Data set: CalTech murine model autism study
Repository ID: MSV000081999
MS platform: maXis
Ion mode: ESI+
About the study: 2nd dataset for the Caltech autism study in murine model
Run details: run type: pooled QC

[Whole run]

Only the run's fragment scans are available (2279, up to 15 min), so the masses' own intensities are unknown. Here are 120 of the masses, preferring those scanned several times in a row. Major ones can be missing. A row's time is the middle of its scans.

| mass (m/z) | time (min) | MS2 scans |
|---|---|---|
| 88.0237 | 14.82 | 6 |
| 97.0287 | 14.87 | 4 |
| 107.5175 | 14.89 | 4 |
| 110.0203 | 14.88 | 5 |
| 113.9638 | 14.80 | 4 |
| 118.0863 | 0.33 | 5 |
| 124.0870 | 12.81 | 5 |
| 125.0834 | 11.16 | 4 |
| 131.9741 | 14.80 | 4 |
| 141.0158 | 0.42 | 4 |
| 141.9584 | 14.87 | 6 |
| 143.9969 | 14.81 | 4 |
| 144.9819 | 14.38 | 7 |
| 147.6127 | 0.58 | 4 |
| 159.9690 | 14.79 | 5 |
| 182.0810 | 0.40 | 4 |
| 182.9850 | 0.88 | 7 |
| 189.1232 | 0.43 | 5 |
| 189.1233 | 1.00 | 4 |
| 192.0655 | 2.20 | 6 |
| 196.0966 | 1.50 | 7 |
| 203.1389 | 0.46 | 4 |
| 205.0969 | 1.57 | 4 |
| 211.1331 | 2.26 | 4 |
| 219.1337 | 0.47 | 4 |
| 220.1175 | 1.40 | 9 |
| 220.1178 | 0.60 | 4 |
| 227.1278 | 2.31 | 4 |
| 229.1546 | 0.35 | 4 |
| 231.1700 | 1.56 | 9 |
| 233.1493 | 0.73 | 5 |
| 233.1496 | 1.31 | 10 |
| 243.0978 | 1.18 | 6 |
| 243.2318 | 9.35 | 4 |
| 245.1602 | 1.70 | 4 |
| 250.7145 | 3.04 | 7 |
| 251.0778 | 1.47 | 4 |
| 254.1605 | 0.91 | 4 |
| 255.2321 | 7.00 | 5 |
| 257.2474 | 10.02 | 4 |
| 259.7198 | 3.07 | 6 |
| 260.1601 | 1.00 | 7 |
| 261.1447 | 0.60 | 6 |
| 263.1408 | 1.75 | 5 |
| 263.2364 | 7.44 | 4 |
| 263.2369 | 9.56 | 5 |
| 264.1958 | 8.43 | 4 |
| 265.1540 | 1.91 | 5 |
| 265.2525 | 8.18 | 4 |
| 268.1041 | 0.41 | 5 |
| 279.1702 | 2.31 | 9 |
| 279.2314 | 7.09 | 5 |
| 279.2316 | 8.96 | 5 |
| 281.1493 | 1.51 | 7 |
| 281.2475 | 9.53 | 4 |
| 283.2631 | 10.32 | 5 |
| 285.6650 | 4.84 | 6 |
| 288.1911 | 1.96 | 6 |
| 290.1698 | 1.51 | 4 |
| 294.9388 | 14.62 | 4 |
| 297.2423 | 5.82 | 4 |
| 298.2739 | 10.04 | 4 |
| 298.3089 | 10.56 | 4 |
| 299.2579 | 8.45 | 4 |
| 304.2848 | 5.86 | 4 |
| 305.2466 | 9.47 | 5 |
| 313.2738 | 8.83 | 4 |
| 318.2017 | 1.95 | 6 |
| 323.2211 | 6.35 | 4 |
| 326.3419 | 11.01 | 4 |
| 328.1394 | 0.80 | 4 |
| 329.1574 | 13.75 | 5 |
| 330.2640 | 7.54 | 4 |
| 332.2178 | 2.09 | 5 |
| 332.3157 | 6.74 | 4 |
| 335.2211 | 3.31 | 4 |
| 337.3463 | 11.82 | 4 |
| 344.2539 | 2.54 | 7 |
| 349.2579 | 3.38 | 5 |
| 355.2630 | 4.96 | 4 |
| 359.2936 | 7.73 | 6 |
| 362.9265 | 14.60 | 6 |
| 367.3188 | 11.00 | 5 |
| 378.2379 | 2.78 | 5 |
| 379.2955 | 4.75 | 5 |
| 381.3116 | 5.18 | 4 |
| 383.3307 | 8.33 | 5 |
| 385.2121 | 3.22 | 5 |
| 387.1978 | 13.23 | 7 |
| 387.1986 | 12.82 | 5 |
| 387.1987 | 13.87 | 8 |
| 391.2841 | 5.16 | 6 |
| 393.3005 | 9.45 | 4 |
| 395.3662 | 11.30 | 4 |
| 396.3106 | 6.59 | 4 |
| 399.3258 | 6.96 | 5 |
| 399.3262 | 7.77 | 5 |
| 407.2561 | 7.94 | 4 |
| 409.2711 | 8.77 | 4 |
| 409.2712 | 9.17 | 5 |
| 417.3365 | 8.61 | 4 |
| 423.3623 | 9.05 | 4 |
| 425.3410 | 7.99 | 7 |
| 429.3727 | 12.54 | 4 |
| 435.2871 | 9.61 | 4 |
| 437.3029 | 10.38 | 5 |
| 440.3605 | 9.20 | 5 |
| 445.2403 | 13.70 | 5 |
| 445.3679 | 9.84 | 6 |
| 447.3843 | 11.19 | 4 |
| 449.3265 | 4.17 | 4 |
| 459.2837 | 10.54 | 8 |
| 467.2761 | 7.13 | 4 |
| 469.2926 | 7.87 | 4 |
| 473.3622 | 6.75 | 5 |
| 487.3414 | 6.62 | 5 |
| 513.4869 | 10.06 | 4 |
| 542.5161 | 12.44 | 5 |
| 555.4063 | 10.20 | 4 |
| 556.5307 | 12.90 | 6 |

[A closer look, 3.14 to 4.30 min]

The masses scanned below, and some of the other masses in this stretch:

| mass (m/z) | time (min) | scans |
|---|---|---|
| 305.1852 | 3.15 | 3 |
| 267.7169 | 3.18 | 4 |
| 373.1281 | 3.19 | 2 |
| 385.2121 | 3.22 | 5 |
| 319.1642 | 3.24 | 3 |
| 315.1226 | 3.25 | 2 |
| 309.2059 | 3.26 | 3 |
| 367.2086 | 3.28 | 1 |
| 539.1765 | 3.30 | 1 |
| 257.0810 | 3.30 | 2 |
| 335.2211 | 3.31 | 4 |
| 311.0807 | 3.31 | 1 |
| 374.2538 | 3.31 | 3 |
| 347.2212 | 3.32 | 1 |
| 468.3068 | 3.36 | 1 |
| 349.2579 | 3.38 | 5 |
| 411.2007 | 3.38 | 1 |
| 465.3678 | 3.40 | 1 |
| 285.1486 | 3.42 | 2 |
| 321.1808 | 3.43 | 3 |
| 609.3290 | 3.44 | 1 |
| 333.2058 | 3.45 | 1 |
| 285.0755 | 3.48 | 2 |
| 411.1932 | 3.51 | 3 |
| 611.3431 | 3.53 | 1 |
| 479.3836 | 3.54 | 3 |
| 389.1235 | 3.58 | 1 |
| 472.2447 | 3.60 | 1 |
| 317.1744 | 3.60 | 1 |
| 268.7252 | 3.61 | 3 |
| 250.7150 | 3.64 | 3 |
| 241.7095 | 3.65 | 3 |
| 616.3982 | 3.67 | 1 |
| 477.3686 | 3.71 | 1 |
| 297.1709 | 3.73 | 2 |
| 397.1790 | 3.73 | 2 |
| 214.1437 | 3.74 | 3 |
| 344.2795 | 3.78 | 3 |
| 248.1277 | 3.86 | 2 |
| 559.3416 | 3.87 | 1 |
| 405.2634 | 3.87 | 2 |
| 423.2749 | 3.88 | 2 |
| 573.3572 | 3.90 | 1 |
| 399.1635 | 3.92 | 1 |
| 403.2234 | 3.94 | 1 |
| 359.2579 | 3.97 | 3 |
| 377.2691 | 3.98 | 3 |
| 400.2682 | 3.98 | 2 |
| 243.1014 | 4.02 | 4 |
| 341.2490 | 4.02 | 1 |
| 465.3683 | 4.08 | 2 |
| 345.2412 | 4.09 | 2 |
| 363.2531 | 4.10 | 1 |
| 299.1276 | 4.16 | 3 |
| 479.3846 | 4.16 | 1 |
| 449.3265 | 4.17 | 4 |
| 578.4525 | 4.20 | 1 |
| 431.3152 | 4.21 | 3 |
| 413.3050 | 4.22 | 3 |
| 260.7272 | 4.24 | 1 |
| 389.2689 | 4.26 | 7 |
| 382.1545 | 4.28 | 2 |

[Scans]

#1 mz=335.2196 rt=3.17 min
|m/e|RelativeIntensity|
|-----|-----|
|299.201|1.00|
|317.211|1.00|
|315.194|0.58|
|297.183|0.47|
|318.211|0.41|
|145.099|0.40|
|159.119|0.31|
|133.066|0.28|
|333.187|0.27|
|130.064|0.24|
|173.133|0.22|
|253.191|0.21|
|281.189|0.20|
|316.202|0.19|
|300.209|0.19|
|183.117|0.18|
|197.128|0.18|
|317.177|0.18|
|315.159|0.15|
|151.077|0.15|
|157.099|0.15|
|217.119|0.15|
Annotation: The ion is C20H31O4+. A better scan would help confirm this.

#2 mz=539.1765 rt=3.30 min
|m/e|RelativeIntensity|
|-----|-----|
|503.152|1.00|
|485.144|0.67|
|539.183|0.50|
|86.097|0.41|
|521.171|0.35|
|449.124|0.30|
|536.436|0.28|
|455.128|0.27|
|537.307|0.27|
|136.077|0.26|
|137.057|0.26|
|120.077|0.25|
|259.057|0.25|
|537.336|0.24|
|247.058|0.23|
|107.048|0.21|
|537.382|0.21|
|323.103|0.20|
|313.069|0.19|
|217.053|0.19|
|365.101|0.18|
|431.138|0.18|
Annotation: Neutral losses: 3 H2O to 485.144. Small ions: 86.097 C5H12N+.

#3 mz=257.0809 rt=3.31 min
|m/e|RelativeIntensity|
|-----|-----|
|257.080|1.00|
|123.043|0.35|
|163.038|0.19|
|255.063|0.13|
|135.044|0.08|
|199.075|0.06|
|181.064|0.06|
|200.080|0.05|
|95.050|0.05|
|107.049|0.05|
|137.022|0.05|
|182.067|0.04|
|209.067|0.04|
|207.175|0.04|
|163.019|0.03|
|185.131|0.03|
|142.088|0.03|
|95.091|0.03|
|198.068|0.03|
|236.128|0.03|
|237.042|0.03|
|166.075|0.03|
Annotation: Fragment formulas: 199.075 C13H11O2+, 163.038 C9H7O3+, 135.044 C8H7O2+, 123.043 C7H7O2+. Tentatively Dihydrodaidzein, O=C1c2ccc(O)cc2OCC1c1ccc(O)cc1 or a related isomer (C15H12O4, [M+H]+). (p = 0.58).
Possible structures for C15H12O4 [M+H]+ (probability): Dihydrodaidzein, O=C1c2ccc(O)cc2OCC1c1ccc(O)cc1: 0.41; Demethyl medicarpin, Oc1ccc2c(c1)OC1c3ccc(O)cc3OCC21: 0.09; 6-hydroxy-3-(4-hydroxyphenyl)-2,3-dihydrochromen-4-one, O=C1c2cc(O)ccc2OCC1c1ccc(O)cc1: 0.09; not listed: 0.41

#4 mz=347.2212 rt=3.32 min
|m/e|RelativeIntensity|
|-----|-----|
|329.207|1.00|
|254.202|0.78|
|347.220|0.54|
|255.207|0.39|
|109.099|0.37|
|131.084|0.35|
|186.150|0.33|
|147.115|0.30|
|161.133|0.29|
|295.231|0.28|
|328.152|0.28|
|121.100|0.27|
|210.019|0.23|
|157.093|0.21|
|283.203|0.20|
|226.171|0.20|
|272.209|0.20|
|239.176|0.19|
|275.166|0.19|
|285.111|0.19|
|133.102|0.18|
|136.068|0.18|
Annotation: Small ions: 161.133 C12H17+, 133.102 C10H13+.

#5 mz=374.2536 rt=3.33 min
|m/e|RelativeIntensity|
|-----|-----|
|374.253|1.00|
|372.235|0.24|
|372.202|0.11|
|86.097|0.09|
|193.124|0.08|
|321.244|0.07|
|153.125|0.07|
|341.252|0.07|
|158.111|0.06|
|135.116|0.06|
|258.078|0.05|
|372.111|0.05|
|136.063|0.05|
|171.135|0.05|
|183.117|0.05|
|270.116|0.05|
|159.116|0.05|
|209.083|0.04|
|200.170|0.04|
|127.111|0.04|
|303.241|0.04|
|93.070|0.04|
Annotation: Small ions: 135.116 C10H15+, 93.070 C7H9+, 86.097 C5H12N+.

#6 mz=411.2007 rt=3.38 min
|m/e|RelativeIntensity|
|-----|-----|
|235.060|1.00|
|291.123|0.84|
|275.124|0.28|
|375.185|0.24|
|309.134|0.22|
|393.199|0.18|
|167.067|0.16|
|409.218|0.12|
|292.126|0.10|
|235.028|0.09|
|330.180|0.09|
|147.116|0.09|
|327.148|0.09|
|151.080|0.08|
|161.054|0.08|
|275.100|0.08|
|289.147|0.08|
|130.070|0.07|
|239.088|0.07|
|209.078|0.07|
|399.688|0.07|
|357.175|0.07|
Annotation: Fragment formulas: 309.134 C16H21O6+, 291.123 C16H19O5+, 235.060 C12H11O5+. Ion formula probably C21H31O8+. (p = 0.63)

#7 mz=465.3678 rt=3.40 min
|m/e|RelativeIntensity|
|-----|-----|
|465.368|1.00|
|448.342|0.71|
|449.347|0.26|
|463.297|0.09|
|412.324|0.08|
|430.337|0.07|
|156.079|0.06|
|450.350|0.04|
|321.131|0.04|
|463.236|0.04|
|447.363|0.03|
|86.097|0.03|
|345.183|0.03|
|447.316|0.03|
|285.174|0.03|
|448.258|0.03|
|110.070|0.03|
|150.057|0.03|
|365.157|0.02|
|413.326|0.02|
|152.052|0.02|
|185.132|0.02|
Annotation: Ion formula probably C27H49N2O4+. A better scan would help confirm this. (p = 0.78)

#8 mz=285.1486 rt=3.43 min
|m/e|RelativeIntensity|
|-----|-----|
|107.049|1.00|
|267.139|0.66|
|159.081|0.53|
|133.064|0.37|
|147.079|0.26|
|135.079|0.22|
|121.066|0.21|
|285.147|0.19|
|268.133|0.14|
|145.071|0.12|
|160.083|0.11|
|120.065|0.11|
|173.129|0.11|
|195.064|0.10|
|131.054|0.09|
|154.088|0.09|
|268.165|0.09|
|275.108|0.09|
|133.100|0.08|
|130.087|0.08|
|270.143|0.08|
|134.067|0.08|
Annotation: The ion is C18H21O3+. (p = 1.00)

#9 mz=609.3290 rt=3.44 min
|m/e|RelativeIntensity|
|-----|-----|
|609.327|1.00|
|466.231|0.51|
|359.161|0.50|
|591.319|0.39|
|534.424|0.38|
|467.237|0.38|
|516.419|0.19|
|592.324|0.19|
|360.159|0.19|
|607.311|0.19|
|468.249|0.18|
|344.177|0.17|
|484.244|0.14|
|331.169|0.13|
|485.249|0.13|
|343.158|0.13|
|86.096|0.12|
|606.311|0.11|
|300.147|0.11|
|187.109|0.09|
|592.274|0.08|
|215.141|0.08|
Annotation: Likely formula C33H44N4O7 ([M+H]+, ion C33H45N4O7+). A better scan would help confirm this. (p = 0.86)

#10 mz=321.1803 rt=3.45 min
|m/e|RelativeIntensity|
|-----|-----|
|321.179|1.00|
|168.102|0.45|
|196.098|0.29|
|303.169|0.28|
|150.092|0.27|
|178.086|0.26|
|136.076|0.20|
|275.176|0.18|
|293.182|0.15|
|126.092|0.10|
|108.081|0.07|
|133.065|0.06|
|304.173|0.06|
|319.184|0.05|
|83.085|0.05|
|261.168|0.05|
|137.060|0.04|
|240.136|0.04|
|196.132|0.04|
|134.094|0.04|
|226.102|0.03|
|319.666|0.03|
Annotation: Neutral losses: H2O to 303.169, CH2O2 to 275.176. Small ions: 168.102 C9H14NO2+, 150.092 C9H12NO+, 136.076 C8H10NO+, 126.092 C7H12NO+, 108.081 C7H10N+.

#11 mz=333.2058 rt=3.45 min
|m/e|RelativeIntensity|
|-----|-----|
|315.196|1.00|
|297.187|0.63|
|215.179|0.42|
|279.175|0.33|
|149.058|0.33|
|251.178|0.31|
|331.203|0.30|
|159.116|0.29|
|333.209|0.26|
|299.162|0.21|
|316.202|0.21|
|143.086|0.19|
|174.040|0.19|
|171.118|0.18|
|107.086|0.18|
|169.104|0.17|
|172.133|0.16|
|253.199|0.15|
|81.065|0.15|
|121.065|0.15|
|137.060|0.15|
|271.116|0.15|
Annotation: Likely formula C20H28O4 ([M+H]+, ion C20H29O4+).

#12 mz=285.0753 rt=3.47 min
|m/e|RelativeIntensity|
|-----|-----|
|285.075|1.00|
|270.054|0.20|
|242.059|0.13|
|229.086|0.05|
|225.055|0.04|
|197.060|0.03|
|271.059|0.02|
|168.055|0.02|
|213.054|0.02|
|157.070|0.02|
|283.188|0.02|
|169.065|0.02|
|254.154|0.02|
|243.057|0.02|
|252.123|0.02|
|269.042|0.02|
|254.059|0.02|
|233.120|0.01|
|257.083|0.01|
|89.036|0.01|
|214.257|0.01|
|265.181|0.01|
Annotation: Likely formula C16H12O5 ([M+H]+, ion C16H13O5+).

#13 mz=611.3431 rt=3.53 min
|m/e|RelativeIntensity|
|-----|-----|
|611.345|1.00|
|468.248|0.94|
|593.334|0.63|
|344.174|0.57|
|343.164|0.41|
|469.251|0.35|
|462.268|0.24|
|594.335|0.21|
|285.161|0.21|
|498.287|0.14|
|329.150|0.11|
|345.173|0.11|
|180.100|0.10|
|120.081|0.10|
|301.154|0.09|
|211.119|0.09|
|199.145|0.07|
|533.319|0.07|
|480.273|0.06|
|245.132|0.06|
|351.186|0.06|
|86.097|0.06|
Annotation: Likely formula C33H46N4O7 ([M+H]+, ion C33H47N4O7+). (p = 0.92)

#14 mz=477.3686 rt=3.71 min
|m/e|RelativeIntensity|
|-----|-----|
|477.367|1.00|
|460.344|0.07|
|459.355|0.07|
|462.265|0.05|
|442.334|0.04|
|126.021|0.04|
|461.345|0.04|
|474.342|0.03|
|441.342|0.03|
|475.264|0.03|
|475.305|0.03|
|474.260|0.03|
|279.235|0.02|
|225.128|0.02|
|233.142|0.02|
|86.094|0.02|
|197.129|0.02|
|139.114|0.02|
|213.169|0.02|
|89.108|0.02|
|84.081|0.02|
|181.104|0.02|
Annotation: The ion is C28H49N2O4+.

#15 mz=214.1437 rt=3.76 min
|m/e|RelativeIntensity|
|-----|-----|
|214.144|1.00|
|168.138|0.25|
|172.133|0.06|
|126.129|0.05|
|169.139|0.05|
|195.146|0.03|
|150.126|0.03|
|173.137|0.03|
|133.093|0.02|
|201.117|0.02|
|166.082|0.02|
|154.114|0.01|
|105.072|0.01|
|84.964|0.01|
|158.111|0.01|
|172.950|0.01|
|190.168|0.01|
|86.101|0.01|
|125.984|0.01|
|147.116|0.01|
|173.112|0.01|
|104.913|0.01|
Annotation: Likely formula C11H19NO3 ([M+H]+, ion C11H20NO3+). (p = 0.76) Class: Carboxylic acids and derivatives.

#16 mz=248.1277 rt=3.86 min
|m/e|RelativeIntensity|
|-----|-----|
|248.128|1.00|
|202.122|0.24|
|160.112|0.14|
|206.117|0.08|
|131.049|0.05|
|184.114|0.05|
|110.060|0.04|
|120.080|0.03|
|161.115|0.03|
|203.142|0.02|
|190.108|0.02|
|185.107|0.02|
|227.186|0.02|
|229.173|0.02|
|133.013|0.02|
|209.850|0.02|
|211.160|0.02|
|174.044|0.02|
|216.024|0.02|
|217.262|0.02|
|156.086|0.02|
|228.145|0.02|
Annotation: Likely formula C14H17NO3 ([M+H]+, ion C14H18NO3+). (p = 0.84)

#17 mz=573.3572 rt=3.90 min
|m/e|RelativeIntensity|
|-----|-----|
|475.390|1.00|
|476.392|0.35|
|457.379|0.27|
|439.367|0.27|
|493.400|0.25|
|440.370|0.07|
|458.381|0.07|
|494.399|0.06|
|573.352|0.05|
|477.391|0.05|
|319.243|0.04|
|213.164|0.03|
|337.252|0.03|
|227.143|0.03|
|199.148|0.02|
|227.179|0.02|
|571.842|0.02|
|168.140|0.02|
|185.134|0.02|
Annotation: Likely formula C29H52N2O7S ([M+H]+, ion C29H53N2O7S+). (p = 0.96). Class: Steroids and steroid derivatives.
Possible structures for C29H52N2O7S [M+H]+ (probability): CC(CCC(=O)NCCCCCN)C1CCC2C3C(O)CC4CC(OS(=O)(=O)O)CCC4(C)C3CC(O)C12C (in silico): 0.17; CC(CCC(=O)NCCCCCN)C1CCC2C3C(O)CC4CC(O)CCC4(C)C3CC(OS(=O)(=O)O)C12C (in silico): 0.03; not listed: 0.80

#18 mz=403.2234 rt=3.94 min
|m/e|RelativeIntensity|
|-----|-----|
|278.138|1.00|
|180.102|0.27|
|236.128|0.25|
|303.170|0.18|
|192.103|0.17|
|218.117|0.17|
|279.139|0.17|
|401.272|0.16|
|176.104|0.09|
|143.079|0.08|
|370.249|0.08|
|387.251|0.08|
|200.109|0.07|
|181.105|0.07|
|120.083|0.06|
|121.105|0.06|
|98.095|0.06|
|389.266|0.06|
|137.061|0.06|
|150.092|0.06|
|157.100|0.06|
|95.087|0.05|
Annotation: Ion formula probably C22H31N2O5+. (p = 0.69)

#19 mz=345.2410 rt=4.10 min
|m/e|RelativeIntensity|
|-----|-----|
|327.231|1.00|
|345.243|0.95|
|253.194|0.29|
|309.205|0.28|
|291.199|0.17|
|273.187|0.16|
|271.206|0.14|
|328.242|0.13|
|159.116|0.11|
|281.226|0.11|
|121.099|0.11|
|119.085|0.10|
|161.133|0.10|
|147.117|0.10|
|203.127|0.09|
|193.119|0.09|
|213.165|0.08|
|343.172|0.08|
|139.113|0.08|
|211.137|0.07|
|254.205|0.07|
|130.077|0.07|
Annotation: Ion formula probably C22H33O3+. (p = 0.85)

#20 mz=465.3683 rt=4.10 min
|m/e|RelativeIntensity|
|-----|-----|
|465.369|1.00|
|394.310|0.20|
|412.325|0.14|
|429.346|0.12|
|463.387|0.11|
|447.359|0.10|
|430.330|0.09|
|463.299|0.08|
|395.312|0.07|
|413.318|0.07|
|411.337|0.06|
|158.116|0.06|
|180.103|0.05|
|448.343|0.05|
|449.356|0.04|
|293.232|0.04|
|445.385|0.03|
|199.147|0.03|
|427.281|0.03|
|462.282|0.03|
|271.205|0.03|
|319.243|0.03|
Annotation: Peaks explained: 447.359 C27H47N2O3+, 429.346 C27H45N2O2+, 394.310 C27H40NO+. The ion is C27H49N2O4+. (p = 0.92).
Possible structures (probability): CC(CCC(=O)NC1CC1)C1CCC2C3C(O)CC4CC(O)CCC4(C)C3CC(O)C12C as [M+NH4]+: 0.21; 1,3-diaminopropane-CA, CC(CCC(=O)NCCCN)C1CCC2C3C(O)CC4CC(O)CCC4(C)C3CC(O)C12C as [M+H]+: 0.17; C=CCNC(=O)CCC(C)C1CCC2C3C(O)CC4CC(O)CCC4(C)C3CC(O)C12C as [M+NH4]+: 0.05; CNCCNC(=O)CCC(C)C1CCC2C3C(O)CC4CC(O)CCC4(C)C3CC(O)C12C as [M+H]+: 0.04; not listed: 0.53

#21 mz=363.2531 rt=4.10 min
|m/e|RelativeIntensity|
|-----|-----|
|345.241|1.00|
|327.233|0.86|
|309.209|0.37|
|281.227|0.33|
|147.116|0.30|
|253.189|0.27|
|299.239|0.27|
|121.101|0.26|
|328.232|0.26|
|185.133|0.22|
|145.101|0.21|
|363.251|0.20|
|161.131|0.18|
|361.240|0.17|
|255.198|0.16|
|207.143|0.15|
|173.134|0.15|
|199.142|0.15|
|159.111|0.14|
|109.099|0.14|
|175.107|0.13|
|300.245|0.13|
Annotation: The ion is C22H35O4+.

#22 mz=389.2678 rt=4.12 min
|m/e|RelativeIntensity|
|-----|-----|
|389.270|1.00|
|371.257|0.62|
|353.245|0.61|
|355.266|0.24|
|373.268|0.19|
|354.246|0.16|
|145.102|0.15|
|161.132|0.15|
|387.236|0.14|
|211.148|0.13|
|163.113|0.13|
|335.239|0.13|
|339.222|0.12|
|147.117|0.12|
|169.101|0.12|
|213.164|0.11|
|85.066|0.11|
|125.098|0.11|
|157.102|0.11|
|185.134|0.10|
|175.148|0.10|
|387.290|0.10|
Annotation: The ion is C24H37O4+.

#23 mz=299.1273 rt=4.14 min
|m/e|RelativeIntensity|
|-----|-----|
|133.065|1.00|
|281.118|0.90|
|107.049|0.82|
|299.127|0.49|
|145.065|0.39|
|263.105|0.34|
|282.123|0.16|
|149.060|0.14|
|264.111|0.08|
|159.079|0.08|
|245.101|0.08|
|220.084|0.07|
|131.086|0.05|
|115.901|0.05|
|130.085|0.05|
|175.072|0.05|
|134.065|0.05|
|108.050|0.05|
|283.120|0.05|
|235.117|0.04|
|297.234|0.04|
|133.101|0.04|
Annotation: Fragments: 281.118 C18H17O3+, 145.065 C10H9O+, 133.065 C9H9O+, 107.049 C7H7O+. [M+H]+ of C18H18O4, probably Enterolactone, O=C1OCC(Cc2cccc(O)c2)C1Cc1cccc(O)c1. (p = 0.87). Class: Furanoid lignans.
Possible structures for C18H18O4 [M+H]+ (probability): Enterolactone, O=C1OCC(Cc2cccc(O)c2)C1Cc1cccc(O)c1: 0.87; not listed: 0.13

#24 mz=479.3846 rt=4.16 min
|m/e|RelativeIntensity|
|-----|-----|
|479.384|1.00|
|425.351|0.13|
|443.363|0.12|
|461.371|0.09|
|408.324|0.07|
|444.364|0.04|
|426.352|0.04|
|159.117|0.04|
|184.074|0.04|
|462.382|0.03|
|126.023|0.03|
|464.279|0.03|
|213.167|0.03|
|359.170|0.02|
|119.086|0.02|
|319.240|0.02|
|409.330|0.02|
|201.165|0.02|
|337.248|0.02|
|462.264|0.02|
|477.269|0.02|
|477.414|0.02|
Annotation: Fragments: 443.363 C28H47N2O2+, 408.324 C28H42NO+, 159.117 C12H15+, 119.086 C9H11+. Tentatively Putrescine-CA, CC(CCC(=O)NCCCCN)C1CCC2C3C(O)CC4CC(O)CCC4(C)C3CC(O)C12C or a related isomer (C28H50N2O4, [M+H]+).

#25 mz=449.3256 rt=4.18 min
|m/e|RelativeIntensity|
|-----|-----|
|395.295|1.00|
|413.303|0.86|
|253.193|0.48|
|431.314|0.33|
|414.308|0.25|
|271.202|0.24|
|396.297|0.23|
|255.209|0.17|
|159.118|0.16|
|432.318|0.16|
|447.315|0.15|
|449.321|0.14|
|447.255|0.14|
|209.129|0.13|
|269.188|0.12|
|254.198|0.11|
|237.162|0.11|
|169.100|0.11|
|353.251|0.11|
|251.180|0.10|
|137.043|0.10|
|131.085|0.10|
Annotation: The ion is C27H45O5+. A better scan would help confirm this.

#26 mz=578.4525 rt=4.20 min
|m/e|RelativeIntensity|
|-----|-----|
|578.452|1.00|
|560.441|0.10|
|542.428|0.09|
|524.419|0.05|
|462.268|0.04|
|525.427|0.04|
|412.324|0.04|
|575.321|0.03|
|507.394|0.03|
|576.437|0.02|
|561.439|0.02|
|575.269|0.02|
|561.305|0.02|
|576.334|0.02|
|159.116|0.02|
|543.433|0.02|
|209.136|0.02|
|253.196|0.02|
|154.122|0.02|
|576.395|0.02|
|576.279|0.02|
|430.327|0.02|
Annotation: Ion formula probably C33H60N3O5+.

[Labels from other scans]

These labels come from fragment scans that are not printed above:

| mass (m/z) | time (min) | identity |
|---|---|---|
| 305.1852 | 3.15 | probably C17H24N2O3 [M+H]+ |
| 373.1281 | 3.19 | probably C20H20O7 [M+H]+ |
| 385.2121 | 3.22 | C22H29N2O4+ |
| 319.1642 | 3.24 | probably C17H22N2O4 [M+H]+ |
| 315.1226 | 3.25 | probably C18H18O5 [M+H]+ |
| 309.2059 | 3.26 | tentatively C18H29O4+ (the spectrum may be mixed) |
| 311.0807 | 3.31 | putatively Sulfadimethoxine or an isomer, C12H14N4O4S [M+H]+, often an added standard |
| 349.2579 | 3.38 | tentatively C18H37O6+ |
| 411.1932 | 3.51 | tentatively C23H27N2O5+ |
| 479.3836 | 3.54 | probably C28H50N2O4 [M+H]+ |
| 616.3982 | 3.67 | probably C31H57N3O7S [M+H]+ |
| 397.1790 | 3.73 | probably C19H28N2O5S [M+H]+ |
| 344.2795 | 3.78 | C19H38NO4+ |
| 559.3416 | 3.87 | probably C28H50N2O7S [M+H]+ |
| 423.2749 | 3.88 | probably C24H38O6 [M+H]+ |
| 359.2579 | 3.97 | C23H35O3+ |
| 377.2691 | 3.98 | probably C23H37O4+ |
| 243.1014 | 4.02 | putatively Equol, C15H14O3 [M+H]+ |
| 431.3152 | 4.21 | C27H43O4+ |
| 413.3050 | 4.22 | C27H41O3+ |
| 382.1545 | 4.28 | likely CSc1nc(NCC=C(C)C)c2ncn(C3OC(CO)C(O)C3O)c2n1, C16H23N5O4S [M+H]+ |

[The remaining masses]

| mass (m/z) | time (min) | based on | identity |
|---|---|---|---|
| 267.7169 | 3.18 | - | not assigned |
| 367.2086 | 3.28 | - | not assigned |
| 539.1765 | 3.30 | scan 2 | not assigned |
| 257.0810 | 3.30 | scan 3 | tentatively Dihydrodaidzein or an isomer, C15H12O4 [M+H]+ |
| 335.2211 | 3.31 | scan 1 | probably C20H31O4+ |
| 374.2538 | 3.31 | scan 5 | not assigned |
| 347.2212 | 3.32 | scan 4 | not assigned |
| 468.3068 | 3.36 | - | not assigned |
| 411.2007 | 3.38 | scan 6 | tentatively C21H31O8+ |
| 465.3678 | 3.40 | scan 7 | tentatively C27H49N2O4+ |
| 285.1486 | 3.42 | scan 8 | C18H21O3+ |
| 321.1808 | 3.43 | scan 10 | not assigned |
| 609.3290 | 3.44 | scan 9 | probably C33H44N4O7 [M+H]+ |
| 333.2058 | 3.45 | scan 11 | probably C20H28O4 [M+H]+ |
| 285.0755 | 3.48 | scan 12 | probably C16H12O5 [M+H]+ |
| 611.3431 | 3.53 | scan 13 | probably C33H46N4O7 [M+H]+ |
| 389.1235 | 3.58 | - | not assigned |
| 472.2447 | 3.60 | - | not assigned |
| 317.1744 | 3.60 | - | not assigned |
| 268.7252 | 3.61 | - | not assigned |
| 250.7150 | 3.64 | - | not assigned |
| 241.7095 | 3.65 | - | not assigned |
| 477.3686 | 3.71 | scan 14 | probably C28H49N2O4+ |
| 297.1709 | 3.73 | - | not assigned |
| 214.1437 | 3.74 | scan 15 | probably C11H19NO3 [M+H]+ |
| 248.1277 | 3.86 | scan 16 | probably C14H17NO3 [M+H]+ |
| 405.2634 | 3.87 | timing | probably [M+H-H2O]+ of the molecule that gives 423.2749 (C24H38O6) |
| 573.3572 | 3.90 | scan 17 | probably C29H52N2O7S [M+H]+ |
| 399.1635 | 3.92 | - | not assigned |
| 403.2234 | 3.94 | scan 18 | tentatively C22H31N2O5+ |
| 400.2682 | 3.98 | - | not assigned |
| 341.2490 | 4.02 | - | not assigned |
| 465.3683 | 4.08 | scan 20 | C27H49N2O4+ |
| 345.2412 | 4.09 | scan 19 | tentatively C22H33O3+ |
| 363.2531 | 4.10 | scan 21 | probably C22H35O4+ |
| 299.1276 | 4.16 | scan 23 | likely Enterolactone, C18H18O4 [M+H]+ |
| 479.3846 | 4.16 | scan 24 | tentatively Putrescine-CA or an isomer, C28H50N2O4 [M+H]+ |
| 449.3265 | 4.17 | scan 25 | probably C27H45O5+ |
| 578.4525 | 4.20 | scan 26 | tentatively C33H60N3O5+ |
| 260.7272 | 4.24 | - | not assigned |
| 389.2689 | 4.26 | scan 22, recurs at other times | probably C24H37O4+ (perhaps background, or a peak's tail) |

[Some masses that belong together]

- At 3.88 min, 2 masses probably come from one molecule, C24H38O6: 423.2749 [M+H]+ and 405.2634 [M+H-H2O]+.